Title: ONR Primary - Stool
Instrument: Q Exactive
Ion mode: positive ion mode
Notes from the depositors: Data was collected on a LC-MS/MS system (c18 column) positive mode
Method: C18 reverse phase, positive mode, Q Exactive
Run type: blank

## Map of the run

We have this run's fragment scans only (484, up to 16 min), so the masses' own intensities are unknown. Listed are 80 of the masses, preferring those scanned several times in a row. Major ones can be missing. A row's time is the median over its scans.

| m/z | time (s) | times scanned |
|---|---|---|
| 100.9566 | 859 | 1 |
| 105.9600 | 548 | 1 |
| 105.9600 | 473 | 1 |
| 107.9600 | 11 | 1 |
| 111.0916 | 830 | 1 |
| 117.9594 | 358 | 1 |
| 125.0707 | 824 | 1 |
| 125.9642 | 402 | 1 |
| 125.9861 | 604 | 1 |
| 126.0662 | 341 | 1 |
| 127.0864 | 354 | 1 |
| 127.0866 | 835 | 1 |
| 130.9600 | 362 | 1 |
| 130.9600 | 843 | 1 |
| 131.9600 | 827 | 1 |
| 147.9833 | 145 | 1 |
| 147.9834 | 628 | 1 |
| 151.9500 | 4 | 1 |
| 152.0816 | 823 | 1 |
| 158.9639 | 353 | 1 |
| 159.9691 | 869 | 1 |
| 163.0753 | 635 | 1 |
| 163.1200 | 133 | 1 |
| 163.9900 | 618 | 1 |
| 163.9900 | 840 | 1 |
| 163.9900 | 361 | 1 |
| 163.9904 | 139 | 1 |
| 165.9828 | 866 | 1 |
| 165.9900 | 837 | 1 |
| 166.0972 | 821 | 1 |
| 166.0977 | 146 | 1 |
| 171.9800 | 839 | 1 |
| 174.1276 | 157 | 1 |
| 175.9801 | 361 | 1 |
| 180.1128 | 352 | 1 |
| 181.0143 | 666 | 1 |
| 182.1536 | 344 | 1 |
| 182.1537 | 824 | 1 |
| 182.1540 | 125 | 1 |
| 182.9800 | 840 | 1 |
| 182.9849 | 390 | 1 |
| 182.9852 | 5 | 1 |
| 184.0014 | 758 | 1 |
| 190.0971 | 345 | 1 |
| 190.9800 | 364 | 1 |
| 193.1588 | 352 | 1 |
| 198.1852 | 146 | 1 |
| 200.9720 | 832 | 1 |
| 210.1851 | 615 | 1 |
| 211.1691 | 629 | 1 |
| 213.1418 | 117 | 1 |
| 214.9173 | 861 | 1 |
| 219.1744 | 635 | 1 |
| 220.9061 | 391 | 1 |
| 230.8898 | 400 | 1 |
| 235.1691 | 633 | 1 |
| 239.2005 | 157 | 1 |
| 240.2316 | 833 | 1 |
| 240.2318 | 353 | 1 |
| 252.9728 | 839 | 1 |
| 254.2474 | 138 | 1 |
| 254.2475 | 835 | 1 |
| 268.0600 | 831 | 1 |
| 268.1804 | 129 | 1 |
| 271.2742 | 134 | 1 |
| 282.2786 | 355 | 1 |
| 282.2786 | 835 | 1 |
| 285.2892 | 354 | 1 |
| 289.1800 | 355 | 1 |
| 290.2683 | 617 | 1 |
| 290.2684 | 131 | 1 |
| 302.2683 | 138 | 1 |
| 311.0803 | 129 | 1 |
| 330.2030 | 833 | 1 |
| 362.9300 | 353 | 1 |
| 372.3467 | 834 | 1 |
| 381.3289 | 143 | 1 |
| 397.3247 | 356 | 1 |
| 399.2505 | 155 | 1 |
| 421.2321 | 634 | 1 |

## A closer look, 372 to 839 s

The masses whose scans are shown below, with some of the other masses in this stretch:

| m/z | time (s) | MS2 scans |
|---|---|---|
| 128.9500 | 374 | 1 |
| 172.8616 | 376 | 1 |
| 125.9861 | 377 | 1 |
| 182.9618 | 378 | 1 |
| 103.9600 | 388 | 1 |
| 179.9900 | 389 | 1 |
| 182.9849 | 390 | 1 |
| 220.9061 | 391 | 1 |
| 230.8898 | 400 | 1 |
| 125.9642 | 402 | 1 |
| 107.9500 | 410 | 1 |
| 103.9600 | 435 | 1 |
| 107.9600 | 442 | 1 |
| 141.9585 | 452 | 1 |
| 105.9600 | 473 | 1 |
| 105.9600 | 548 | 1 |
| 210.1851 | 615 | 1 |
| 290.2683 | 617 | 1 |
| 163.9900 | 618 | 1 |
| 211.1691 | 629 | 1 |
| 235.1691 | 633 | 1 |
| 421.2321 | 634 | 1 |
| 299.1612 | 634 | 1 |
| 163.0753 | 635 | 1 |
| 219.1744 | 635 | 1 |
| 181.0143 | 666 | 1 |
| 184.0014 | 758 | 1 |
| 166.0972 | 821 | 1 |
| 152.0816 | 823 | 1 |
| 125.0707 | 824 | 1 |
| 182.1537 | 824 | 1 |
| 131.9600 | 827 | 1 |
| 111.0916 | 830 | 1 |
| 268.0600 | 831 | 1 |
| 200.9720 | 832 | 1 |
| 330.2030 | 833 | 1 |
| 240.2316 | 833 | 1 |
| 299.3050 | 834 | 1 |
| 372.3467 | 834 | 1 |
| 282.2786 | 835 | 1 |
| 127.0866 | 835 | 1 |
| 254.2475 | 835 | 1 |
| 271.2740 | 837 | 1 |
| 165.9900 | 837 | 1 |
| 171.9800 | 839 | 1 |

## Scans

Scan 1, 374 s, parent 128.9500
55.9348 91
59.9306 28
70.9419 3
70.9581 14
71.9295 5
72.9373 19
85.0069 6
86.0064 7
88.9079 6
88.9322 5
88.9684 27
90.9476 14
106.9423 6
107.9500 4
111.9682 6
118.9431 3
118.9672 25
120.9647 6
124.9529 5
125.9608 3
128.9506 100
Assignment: Reads as inorganic or metal-containing ion. (p = 0.80)

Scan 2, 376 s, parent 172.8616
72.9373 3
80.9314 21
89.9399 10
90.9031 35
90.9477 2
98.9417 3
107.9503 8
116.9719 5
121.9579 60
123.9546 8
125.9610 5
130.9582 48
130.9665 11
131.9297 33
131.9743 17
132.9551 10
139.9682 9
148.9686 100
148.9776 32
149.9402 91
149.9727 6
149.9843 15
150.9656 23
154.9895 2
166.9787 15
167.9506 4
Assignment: Reads as inorganic or metal-containing ion. (p = 0.80)

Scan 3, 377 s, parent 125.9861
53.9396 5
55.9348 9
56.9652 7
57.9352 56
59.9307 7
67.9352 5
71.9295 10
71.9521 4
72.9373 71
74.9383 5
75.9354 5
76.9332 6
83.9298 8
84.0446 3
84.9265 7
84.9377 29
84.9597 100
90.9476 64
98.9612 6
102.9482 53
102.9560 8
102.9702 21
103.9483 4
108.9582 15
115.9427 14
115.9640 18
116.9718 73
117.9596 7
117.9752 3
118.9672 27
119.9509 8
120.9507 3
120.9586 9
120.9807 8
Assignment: Reads as inorganic or metal-containing ion. (p = 0.80)

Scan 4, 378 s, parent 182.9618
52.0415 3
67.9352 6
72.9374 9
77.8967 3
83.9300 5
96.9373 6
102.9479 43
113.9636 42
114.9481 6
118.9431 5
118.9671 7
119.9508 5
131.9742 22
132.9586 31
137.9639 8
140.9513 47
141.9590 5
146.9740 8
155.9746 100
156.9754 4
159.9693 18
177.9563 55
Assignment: Reads as inorganic or metal-containing ion. (p = 0.80)

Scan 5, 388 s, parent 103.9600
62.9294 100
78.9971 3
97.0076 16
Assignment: Reads as inorganic or metal-containing ion. (p = 0.80)

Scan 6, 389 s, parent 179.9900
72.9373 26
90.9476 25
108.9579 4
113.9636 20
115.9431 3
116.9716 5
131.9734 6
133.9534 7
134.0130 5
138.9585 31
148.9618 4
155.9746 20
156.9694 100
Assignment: Reads as inorganic or metal-containing ion. (p = 0.80)

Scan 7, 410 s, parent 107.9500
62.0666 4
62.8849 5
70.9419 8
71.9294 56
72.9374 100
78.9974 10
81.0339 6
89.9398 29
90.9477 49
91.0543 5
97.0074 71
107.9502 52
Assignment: Reads as inorganic or metal-containing ion. (p = 0.80)

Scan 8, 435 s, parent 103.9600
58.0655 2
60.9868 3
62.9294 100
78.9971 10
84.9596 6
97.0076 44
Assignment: Reads as inorganic or metal-containing ion. (p = 0.80)

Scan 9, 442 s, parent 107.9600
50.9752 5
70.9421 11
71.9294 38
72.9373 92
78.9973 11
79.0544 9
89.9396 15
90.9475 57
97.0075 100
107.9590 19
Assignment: Reads as inorganic or metal-containing ion. (p = 0.80)

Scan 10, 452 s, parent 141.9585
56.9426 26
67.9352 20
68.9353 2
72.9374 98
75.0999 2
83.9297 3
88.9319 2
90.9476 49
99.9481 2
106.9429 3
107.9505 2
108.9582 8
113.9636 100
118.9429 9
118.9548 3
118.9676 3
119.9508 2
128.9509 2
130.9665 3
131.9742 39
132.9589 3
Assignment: Reads as inorganic or metal-containing ion. (p = 0.80)

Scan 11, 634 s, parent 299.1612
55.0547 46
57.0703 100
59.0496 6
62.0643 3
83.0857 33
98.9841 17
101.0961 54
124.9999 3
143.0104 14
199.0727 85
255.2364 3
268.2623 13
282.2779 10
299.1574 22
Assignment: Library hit: Bis(2-butoxyethyl) hydrogen phosphate; C12H27O6P; [M+H]+; C(COCCCC)OP(=O)(O)OCCOCCCC.
Annotated peaks: 55.0547 C4H7+ | 57.0703 C4H9+ (piece *CCCC) | 59.0496 C3H7O+ | 83.0857 C6H11+ | 98.9841 H4O4P+ | 101.0961 C6H13O+ (piece *CCOCCCC) | 143.0104 C2H8O5P+ | 199.0727 C6H16O5P+ (piece *OP(=O)(O)OCCOCCCC)

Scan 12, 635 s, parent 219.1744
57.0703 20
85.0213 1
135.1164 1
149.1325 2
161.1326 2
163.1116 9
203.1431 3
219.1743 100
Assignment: C15H23O+; most likely C15H22O as [M+H]+. No structure assigned. (p = 0.93).
Annotated peaks: 57.0703 C4H9+ | 135.1164 C10H15+ | 149.1325 C11H17+ | 161.1326 C12H17+ | 163.1116 C11H15O+ | 203.1431 C14H19O+ | 219.1743 C15H23O+ precursor
Chance of each structure: 3,5-Di-tert-butylbenzaldehyde, CC(C)(C)c1cc(C=O)cc(C(C)(C)C)c1 as [M+H]+ (35%) | 3,5-Di-tert-butyl-4-hydroxybenzyl alcohol, CC(C)(C)c1cc(CO)cc(C(C)(C)C)c1O as [M+H-H2O]+ (8%) | none of these (57%)

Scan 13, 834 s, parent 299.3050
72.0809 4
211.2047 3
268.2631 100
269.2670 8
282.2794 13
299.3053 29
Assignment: [M+H]+ of C18H38N2O; a weak lead is N-[3-(methylamino)propyl]tetradecanamide, CCCCCCCCCCCCCC(=O)NCCCNC or something close to it. (p = 0.52).
Annotated peaks: 268.2631 C17H34NO+ | 282.2794 C18H36NO+ | 299.3053 C18H39N2O+ precursor
Chance of each structure for C18H38N2O [M+H]+: N-[3-(methylamino)propyl]tetradecanamide, CCCCCCCCCCCCCC(=O)NCCCNC (38%) | none of these (62%)

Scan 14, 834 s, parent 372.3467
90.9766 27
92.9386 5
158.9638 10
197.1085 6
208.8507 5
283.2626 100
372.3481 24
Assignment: The ion is C22H46NO3+. (p = 0.92).
Annotated peaks: 283.2626 C18H35O2+ | 372.3481 C22H46NO3+ precursor

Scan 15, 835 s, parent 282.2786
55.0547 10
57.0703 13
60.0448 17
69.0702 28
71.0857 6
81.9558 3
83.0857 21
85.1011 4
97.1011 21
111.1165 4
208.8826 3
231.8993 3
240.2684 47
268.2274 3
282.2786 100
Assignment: Comes out with scan 13, and together they fit one molecule, C18H38N2O, as [M+H]+ there and [M+H-NH3]+ here. That would make the ion C18H36NO+.
Annotated peaks: 55.0547 C4H7+ | 57.0703 C4H9+ | 60.0448 C2H6NO+ | 69.0702 C5H9+ | 71.0857 C5H11+ | 83.0857 C6H11+ | 85.1011 C6H13+ | 97.1011 C7H13+ | 111.1165 C8H15+ | 240.2684 C16H34N+ | 282.2786 C18H36NO+ precursor

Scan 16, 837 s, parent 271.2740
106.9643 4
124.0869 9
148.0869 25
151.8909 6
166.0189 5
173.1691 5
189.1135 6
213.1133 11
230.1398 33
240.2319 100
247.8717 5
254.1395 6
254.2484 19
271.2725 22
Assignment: C16H35N2O+; most likely C16H34N2O as [M+H]+. No structure assigned. (p = 0.96).
Annotated peaks: 240.2319 C15H30NO+ | 254.2484 C16H32NO+ | 271.2725 C16H35N2O+ precursor
Chance of each structure for C16H34N2O [M+H]+: N-(3-aminopropyl)-N-methyldodecanamide, CCCCCCCCCCCC(=O)N(C)CCCN (12%) | none of these (88%)

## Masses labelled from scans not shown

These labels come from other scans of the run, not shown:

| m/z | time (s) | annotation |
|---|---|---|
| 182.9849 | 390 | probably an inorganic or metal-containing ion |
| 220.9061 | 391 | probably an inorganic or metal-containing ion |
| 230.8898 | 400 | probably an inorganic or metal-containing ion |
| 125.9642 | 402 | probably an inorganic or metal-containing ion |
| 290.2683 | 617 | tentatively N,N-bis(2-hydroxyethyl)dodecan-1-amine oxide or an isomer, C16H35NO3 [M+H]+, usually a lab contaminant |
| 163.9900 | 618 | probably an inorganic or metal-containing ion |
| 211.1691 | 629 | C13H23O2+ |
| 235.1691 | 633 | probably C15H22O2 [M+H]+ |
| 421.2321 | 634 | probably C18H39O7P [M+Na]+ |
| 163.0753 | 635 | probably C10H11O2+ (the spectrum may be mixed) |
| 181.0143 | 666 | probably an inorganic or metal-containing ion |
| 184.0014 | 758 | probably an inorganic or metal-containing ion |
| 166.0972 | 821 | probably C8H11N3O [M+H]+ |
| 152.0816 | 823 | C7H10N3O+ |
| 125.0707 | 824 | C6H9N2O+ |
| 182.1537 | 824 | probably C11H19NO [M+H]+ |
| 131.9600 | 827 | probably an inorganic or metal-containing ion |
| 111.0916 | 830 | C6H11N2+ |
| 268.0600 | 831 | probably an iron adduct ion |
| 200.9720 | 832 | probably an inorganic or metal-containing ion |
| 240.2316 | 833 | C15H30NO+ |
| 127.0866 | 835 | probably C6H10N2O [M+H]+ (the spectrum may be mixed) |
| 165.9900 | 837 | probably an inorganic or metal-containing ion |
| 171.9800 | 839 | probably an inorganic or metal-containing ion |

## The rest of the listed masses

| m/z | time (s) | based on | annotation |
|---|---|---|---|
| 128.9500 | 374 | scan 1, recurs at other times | probably an inorganic or metal-containing ion (perhaps background, or a peak's tail) |
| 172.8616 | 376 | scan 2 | probably an inorganic or metal-containing ion |
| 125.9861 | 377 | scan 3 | probably an inorganic or metal-containing ion |
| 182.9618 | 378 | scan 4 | probably an inorganic or metal-containing ion |
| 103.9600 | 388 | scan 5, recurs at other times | probably an inorganic or metal-containing ion (perhaps background, or a peak's tail) |
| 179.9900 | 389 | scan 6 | probably an inorganic or metal-containing ion |
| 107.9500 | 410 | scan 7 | probably an inorganic or metal-containing ion |
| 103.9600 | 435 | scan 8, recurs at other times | probably an inorganic or metal-containing ion (perhaps background, or a peak's tail) |
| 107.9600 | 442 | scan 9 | probably an inorganic or metal-containing ion |
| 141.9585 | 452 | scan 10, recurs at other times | probably an inorganic or metal-containing ion (perhaps background, or a peak's tail) |
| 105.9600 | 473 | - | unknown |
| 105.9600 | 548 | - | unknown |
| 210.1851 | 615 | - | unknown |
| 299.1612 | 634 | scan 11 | putatively Bis(2-butoxyethyl) hydrogen phosphate, C12H27O6P [M+H]+, usually a lab contaminant |
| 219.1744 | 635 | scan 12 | probably C15H22O [M+H]+ |
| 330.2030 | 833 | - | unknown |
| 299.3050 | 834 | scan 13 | tentatively N-[3-(methylamino)propyl]tetradecanamide or an isomer, C18H38N2O [M+H]+, usually a lab contaminant |
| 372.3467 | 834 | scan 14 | C22H46NO3+ |
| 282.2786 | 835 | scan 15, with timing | probably [M+H-NH3]+ of the molecule that gives 299.3050 (tentatively N-[3-(methylamino)propyl]tetradecanamide or an isomer), usually a lab contaminant |
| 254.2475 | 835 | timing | probably [M+H-NH3]+ of the molecule that gives 271.2740 (C16H34N2O) |
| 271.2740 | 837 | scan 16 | probably C16H34N2O [M+H]+ |

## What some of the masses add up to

- At 834 s, 2 masses probably come from one molecule, tentatively N-[3-(methylamino)propyl]tetradecanamide or an isomer (C18H38N2O), usually a lab contaminant: 299.3050 [M+H]+ and 282.2786 [M+H-NH3]+.
- At 837 s, 2 masses probably come from one molecule, C16H34N2O: 271.2740 [M+H]+ and 254.2475 [M+H-NH3]+.